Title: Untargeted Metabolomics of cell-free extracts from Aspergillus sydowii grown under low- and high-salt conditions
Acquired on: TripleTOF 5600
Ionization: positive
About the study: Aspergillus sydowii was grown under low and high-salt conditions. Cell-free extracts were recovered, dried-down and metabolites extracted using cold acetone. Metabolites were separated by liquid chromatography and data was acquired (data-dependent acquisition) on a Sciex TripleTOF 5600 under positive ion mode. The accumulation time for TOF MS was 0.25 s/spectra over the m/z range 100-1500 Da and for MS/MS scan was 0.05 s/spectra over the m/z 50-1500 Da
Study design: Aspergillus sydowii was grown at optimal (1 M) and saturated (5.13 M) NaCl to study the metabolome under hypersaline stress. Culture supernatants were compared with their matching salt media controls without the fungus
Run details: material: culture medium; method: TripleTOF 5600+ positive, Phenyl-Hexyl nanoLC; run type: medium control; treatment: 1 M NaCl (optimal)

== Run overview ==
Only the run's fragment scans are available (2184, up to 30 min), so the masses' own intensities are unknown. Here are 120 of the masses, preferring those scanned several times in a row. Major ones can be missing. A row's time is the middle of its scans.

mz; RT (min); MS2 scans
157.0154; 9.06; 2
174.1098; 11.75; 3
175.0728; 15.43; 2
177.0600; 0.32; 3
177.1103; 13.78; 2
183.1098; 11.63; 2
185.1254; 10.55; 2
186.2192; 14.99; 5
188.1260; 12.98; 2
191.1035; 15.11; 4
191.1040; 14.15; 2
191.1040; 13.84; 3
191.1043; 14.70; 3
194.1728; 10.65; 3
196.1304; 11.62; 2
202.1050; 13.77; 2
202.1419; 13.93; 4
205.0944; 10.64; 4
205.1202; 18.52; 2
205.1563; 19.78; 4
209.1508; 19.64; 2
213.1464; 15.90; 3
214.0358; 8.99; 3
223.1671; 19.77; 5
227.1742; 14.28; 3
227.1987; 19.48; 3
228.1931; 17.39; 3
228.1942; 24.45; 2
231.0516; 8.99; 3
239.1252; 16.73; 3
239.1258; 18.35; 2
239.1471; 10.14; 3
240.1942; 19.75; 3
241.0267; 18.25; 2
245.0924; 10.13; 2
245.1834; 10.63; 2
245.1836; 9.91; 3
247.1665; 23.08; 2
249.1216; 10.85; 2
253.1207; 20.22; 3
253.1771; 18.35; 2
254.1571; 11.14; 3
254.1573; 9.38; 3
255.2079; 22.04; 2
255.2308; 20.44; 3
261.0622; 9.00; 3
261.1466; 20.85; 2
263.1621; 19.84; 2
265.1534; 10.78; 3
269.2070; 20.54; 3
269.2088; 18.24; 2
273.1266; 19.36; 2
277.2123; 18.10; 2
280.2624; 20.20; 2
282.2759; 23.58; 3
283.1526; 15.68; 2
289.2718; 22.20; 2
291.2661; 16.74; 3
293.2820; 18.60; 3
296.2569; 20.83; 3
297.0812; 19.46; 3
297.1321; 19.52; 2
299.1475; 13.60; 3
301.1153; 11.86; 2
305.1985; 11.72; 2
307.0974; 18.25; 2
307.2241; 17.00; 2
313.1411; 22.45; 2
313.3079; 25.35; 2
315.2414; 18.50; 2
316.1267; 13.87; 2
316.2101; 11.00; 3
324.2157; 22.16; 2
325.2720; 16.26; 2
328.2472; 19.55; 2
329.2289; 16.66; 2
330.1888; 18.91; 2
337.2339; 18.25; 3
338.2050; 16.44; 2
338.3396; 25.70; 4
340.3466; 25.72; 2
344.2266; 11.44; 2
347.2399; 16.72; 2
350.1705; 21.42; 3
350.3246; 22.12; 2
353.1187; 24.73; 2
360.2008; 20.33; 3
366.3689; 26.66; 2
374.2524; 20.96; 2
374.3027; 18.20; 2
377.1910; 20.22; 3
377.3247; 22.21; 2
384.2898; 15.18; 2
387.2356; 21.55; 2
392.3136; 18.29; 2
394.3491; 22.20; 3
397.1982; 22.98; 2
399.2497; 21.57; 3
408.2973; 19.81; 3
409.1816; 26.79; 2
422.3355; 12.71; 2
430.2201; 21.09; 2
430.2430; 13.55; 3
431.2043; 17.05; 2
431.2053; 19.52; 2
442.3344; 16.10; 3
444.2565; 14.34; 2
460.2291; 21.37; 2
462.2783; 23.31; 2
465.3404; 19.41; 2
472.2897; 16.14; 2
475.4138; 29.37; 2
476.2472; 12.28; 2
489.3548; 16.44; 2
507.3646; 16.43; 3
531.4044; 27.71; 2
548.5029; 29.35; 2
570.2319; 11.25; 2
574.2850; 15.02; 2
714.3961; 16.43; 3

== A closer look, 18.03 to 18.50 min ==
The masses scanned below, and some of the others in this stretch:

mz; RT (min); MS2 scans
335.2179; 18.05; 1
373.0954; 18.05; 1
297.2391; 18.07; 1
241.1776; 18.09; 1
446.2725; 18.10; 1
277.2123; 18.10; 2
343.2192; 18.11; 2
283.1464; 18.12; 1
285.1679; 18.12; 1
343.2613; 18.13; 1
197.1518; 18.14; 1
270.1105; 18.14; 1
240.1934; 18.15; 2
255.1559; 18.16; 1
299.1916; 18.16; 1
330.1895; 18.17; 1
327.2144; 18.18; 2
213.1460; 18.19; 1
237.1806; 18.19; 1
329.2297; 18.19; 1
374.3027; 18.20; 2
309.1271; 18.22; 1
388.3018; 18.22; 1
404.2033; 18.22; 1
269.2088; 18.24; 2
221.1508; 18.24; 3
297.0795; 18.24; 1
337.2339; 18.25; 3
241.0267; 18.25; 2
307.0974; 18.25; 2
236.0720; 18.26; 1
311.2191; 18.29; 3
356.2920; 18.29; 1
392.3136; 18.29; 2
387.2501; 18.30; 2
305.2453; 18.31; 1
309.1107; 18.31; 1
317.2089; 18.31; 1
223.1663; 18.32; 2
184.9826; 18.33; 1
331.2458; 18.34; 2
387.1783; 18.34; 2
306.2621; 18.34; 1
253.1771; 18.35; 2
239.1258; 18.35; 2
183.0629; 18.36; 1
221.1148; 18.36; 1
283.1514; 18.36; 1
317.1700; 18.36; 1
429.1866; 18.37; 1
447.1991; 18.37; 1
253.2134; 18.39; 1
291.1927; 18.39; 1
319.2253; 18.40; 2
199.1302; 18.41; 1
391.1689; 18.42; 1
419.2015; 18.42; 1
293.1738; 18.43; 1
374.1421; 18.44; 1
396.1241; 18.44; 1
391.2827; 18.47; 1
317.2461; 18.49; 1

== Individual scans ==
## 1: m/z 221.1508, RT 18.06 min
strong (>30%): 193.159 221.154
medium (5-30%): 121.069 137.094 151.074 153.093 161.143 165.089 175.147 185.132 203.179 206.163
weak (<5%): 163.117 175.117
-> Composition C14H21O2+; not identified further. A better scan would help confirm this.

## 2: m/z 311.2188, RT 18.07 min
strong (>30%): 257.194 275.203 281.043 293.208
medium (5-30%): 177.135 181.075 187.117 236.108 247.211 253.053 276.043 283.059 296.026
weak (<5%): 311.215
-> Tentative composition C18H31O4+.

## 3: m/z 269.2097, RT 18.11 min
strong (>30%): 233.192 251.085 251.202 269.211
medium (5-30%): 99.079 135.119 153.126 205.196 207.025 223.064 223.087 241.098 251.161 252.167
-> Composition C16H29O3+; not identified further. Estimated probability 0.94.
Annotated peaks:
269.211: C16H29O3+ precursor
251.202: C16H27O2+ loss of H2O
233.192: C16H25O+ loss of 2 H2O
205.196: C15H25+ loss of CH2O2 + H2O
135.119: C10H15+
99.079: C6H11O+

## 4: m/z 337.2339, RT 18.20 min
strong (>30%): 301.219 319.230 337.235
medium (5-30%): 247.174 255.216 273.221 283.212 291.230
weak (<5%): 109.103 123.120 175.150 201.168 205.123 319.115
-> C20H33O4+; most likely C20H32O4 as [M+H]+. No structure assigned. Estimated probability 0.82.
Annotated peaks:
337.235: C20H33O4+ precursor
319.230: C20H31O3+ loss of H2O
301.219: C20H29O2+ loss of 2 H2O
273.221: C19H29O+ loss of CH2O2 + H2O
205.123: C13H17O2+
175.150: C13H19+
109.103: C8H13+

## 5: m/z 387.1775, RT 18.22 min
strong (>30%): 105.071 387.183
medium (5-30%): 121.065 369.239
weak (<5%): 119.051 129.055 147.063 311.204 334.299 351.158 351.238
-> C22H27O6+; most likely C22H26O6 as [M+H]+. No structure assigned. Estimated probability 0.88.
Annotated peaks:
387.183: C22H27O6+ precursor
129.055: C6H9O3+
121.065: C8H9O+
105.071: C8H9+
Structure candidates for C22H26O6 [M+H]+, most likely first:
Cc1ccc(C2OC3COC(c4ccc(C)cc4)OC3C(C(O)CO)O2)cc1: 0.51
Cc1ccc(C2OCC(C3OC(c4ccc(C)cc4)OC3C(O)CO)O2)cc1: 0.05
Cc1ccc(C2OCC(C(O)C(O)C3COC(c4ccc(C)cc4)O3)O2)cc1: 0.04
not listed: 0.40

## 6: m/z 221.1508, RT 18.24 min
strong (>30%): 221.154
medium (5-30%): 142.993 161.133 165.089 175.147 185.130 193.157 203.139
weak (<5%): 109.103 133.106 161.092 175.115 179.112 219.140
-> Composition C14H21O2+; not identified further. A better scan would help confirm this.

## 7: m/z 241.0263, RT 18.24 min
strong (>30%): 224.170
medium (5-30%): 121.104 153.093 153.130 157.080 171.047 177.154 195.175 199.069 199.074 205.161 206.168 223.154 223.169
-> Composition C12H10NaO2S+; not identified further. Another ion of the same compound would help confirm this.

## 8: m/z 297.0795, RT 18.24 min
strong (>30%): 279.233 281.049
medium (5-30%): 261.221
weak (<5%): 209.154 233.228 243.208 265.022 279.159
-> Likely siloxane background ion. Estimated probability 0.95.

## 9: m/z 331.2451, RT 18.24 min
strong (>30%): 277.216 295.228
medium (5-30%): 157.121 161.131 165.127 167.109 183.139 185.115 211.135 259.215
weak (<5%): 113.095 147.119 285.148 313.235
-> C18H35O5+; most likely C18H34O5 as [M+H]+. No structure assigned. A better scan would help confirm this. Estimated probability 0.74.
Annotated peaks:
295.228: C18H31O3+ loss of 2 H2O
277.216: C18H29O2+ loss of 3 H2O
183.139: C11H19O2+
165.127: C11H17O+
161.131: C12H17+

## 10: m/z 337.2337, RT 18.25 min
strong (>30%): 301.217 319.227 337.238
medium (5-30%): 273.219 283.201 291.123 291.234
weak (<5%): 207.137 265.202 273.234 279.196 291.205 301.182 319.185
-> C20H33O4+; most likely C20H32O4 as [M+H]+. No structure assigned. Estimated probability 0.80.
Annotated peaks:
337.238: C20H33O4+ precursor
319.227: C20H31O3+ loss of H2O
301.217: C20H29O2+ loss of 2 H2O
291.234: C19H31O2+ loss of CH2O2
279.196: C17H27O3+ loss of C3H6O
207.137: C13H19O2+

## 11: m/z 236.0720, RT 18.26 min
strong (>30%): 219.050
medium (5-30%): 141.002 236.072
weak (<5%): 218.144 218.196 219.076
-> Likely Diphenylsulfone, O=S(=O)(c1ccccc1)c1ccccc1 (C12H10O2S, [M+NH4]+). Estimated probability 0.78.
Annotated peaks:
219.050: C12H11O2S+ loss of NH3
141.002: C6H5O2S+ loss of C6H9N
Structure candidates for C12H10O2S [M+NH4]+, most likely first:
Diphenylsulfone, O=S(=O)(c1ccccc1)c1ccccc1: 0.78
not listed: 0.22

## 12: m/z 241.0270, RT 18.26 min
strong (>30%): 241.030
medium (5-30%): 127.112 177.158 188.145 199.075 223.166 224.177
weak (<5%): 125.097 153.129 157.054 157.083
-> Appears at about the same time as scan 11, and the two masses fit one molecule, C12H10O2S, as [M+NH4]+ there and [M+Na]+ here. That would make the ion C12H10NaO2S+.

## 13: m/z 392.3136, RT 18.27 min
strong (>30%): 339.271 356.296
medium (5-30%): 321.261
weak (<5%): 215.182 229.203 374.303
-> C24H42NO3+; most likely C24H41NO3 as [M+H]+. No structure assigned. Estimated probability 0.96. Likely class: Steroids and steroid derivatives.
Annotated peaks:
356.296: C24H38NO+ loss of 2 H2O
339.271: C24H35O+ loss of 2 H2O + NH3
321.261: C24H33+
Structure candidates for C24H41NO3 [M+H]+, most likely first:
CC(CCC(N)=O)C1CCC2C3CCC4CC(O)CCC4(C)C3CC(O)C12C: 0.48
CC(CCC(N)=O)C1CCC2C3C(O)CC4CC(O)CCC4(C)C3CCC12C: 0.08
not listed: 0.44

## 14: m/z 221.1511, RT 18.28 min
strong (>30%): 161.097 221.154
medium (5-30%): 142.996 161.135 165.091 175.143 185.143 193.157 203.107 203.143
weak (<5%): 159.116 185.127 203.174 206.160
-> Composition C14H21O2+; not identified further. A better scan would help confirm this. Estimated probability 0.98.
Annotated peaks:
221.154: C14H21O2+ precursor
203.143: C14H19O+ loss of H2O
165.091: C10H13O2+ loss of C4H8
161.097: C11H13O+ loss of C3H8O
159.116: C12H15+ loss of C2H6O2

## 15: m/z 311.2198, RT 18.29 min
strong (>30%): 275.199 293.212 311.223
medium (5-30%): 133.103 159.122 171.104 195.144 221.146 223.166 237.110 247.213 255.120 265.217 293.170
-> C18H31O4+; most likely C18H30O4 as [M+H]+. No structure assigned. Estimated probability 0.91.
Annotated peaks:
311.223: C18H31O4+ precursor
293.212: C18H29O3+ loss of H2O
275.199: C18H27O2+ loss of 2 H2O
265.217: C17H29O2+ loss of CH2O2
171.104: C9H15O3+
133.103: C10H13+

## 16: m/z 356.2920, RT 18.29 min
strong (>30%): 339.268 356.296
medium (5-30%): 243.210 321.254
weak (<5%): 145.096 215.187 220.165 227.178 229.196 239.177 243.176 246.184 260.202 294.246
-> Comes out with scan 13, and together they fit one molecule, C24H41NO3, as [M+H]+ there and [M+H-2H2O]+ here. That would make the ion C24H38NO+.
Annotated peaks:
356.296: C24H38NO+ precursor
339.268: C24H35O+ loss of NH3
260.202: C17H26NO+ loss of C7H12
246.184: C16H24NO+
243.210: C18H27+
243.176: C17H23O+
229.196: C17H25+

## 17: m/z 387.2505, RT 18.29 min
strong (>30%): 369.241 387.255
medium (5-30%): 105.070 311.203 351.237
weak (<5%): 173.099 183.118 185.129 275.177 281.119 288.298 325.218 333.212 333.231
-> C24H35O4+; most likely C24H34O4 as [M+H]+. No structure assigned. A better scan would help confirm this. Estimated probability 0.75.
Annotated peaks:
387.255: C24H35O4+ precursor
369.241: C24H33O3+ loss of H2O
311.203: C21H27O2+ loss of C3H8O2
173.099: C12H13O+
105.070: C8H9+

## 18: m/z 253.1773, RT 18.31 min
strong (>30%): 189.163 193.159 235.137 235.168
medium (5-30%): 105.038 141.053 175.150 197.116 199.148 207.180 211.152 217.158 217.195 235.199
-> Tentative composition C15H25O3+. Estimated probability 0.88.
Annotated peaks:
235.168: C15H23O2+ loss of H2O
217.158: C15H21O+ loss of 2 H2O
199.148: C15H19+ loss of 3 H2O
197.116: C11H17O3+ loss of C4H8
193.159: C13H21O+ loss of C2H4O2
189.163: C14H21+ loss of CH2O2 + H2O
175.150: C13H19+ loss of C2H6O3
141.053: C7H9O3+

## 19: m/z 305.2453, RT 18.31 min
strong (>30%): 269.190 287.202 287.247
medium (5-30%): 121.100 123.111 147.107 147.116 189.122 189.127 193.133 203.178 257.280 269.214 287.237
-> Tentative composition C20H33O2+.

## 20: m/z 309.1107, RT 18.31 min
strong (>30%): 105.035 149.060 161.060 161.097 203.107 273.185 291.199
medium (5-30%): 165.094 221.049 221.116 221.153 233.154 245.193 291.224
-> Unassigned.

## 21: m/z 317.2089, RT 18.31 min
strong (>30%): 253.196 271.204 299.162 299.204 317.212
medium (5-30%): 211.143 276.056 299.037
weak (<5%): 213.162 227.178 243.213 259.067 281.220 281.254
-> C20H29O3+; most likely C20H28O3 as [M+H]+. No structure assigned. Estimated probability 0.91.
Annotated peaks:
317.212: C20H29O3+ precursor
299.204: C20H27O2+ loss of H2O
253.196: C19H25+ loss of CH2O2 + H2O

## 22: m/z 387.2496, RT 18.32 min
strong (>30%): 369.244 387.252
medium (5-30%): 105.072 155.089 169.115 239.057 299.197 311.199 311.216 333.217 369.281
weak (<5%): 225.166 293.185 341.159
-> C24H35O4+; most likely C24H34O4 as [M+H]+. No structure assigned. A better scan would help confirm this. Estimated probability 0.75.
Annotated peaks:
387.252: C24H35O4+ precursor
369.244: C24H33O3+ loss of H2O
311.199: C21H27O2+ loss of C3H8O2
225.166: C17H21+
105.072: C8H9+

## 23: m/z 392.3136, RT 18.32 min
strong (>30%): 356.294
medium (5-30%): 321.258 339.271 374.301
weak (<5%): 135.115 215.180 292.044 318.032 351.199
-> Tentative composition C24H42NO3+. Another ion of the same compound would help confirm this. Estimated probability 0.60.
Annotated peaks:
356.294: C24H38NO+ loss of 2 H2O
339.271: C24H35O+ loss of 2 H2O + NH3
321.258: C24H33+

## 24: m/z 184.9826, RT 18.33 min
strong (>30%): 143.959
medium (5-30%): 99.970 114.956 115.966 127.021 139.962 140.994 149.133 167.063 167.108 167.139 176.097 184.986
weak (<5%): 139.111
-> Likely inorganic or metal-containing ion. Estimated probability 0.80.

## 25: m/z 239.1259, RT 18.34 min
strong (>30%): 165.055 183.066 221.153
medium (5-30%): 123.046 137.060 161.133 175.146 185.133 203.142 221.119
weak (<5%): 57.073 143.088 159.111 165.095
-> C13H19O4+; most likely C13H18O4 as [M+H]+. No structure assigned. Estimated probability 0.94.
Annotated peaks:
221.119: C13H17O3+ loss of H2O
183.066: C9H11O4+ loss of C4H8
165.055: C9H9O3+ loss of C4H10O
161.133: C12H17+ loss of CH2O4
137.060: C8H9O2+
123.046: C7H7O2+

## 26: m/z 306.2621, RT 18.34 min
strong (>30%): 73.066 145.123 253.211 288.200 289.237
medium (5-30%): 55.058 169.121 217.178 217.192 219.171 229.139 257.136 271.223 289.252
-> Composition C16H36NO4+; not identified further. A better scan would help confirm this.

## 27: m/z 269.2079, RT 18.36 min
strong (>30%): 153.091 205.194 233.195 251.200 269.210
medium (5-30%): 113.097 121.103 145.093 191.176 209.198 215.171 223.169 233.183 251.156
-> Tentative composition C16H29O3+. A better scan would help confirm this. Estimated probability 0.87.
Annotated peaks:
269.210: C16H29O3+ precursor
251.200: C16H27O2+ loss of H2O
223.169: C14H23O2+ loss of C2H6O
205.194: C15H25+ loss of CH2O2 + H2O
153.091: C9H13O2+
121.103: C9H13+
113.097: C7H13O+

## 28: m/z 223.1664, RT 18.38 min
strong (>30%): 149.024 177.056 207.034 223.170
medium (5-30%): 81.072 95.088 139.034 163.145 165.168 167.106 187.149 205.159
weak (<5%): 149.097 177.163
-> C14H23O2+; most likely C14H22O2 as [M+H]+. No structure assigned. Some main peaks are unassigned, so the spectrum may be mixed.

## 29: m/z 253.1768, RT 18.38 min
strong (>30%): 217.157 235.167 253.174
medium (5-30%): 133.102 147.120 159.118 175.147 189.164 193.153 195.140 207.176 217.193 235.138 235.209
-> Ranked ion formulas (unconfirmed): C13H26NaO3+, score 0.14. Neutral losses: H2O to 235.167, 2 H2O to 217.157, CH2O2 + H2O to 189.164.

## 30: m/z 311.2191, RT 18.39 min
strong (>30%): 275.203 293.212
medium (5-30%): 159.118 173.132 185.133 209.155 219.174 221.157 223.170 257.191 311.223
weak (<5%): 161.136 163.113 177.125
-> Composition C18H31O4+; not identified further. Estimated probability 0.99.
Annotated peaks:
311.223: C18H31O4+ precursor
293.212: C18H29O3+ loss of H2O
275.203: C18H27O2+ loss of 2 H2O
257.191: C18H25O+ loss of 3 H2O
223.170: C14H23O2+ loss of C4H8O2
221.157: C14H21O2+ loss of C4H10O2
219.174: C15H23O+ loss of C3H8O3
209.155: C13H21O2+
163.113: C11H15O+
159.118: C12H15+

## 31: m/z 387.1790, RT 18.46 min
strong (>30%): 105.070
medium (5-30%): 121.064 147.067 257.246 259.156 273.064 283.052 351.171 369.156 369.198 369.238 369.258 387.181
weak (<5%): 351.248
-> C22H27O6+; most likely C22H26O6 as [M+H]+. No structure assigned. Estimated probability 0.75.
Annotated peaks:
387.181: C22H27O6+ precursor
147.067: C6H11O4+
121.064: C8H9O+
105.070: C8H9+
Structure candidates for C22H26O6 [M+H]+, most likely first:
Cc1ccc(C2OC3COC(c4ccc(C)cc4)OC3C(C(O)CO)O2)cc1: 0.38
Cc1cccc(C2OC3COC(c4cccc(C)c4)OC3C(C(O)CO)O2)c1: 0.07
Cc1ccc(C2OC3COC(c4ccccc4C)OC3C(C(O)CO)O2)cc1: 0.05
Cc1ccccc1C1OC2COC(c3ccccc3C)OC2C(C(O)CO)O1: 0.05
not listed: 0.45

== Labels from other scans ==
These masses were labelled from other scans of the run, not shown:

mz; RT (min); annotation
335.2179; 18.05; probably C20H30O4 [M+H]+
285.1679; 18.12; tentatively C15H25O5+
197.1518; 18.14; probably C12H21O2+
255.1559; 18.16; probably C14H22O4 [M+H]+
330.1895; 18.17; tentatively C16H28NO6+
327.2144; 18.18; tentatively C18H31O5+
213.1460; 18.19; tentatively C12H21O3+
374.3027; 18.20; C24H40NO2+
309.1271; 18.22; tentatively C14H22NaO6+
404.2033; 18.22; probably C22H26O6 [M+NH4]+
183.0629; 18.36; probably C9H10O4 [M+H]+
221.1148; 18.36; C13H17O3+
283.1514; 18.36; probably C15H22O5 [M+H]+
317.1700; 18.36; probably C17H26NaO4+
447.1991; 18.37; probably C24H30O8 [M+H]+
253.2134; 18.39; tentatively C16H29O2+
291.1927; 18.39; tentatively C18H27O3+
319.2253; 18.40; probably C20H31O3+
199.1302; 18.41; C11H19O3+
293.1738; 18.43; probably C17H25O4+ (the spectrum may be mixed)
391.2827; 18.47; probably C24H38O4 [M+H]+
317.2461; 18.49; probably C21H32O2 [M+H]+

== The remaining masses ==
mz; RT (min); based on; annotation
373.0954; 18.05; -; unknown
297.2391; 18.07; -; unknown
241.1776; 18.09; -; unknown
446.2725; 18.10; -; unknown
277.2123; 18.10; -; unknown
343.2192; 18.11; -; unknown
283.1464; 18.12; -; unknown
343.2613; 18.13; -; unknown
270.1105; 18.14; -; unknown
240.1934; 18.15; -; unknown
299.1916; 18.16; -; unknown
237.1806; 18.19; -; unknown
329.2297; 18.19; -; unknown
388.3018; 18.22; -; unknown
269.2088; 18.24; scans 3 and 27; C16H29O3+
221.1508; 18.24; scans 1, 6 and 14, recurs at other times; probably C14H21O2+ (perhaps background, or a peak's tail)
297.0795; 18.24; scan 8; probably a siloxane background ion
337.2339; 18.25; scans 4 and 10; probably C20H32O4 [M+H]+
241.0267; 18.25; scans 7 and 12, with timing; probably [M+Na]+ of the molecule that gives 236.0720 (likely Diphenylsulfone), usually a lab contaminant
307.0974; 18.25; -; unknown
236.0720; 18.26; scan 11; likely Diphenylsulfone, C12H10O2S [M+NH4]+, usually a lab contaminant
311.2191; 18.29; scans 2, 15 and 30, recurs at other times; probably C18H30O4 [M+H]+ (perhaps background, or a peak's tail)
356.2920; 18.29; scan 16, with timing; probably [M+H-2H2O]+ of the molecule that gives 392.3136 (C24H41NO3)
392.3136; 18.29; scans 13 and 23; probably C24H41NO3 [M+H]+
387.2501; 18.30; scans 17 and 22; probably C24H34O4 [M+H]+
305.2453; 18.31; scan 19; tentatively C20H33O2+
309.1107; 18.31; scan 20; unknown
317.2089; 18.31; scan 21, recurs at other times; probably C20H28O3 [M+H]+ (perhaps background, or a peak's tail)
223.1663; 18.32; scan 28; probably C14H22O2 [M+H]+ (the spectrum may be mixed)
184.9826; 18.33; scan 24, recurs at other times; probably an inorganic or metal-containing ion (perhaps background, or a peak's tail)
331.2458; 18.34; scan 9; probably C18H34O5 [M+H]+
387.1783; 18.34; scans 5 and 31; probably C22H26O6 [M+H]+
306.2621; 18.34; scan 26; probably C16H36NO4+
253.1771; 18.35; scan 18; tentatively C15H25O3+
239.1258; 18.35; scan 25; probably C13H18O4 [M+H]+
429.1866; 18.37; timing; probably [M+H-H2O]+ of the molecule that gives 447.1991 (C24H30O8)
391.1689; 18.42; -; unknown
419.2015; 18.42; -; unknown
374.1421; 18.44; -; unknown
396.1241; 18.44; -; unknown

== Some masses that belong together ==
- At 18.26 min, 2 masses probably come from one molecule, likely Diphenylsulfone (C12H10O2S), usually a lab contaminant: 236.0720 [M+NH4]+ and 241.0267 [M+Na]+.
- At 18.29 min, 2 masses probably come from one molecule, C24H41NO3: 392.3136 [M+H]+ and 356.2920 [M+H-2H2O]+.
- At 18.37 min, 2 masses probably come from one molecule, C24H30O8: 447.1991 [M+H]+ and 429.1866 [M+H-H2O]+.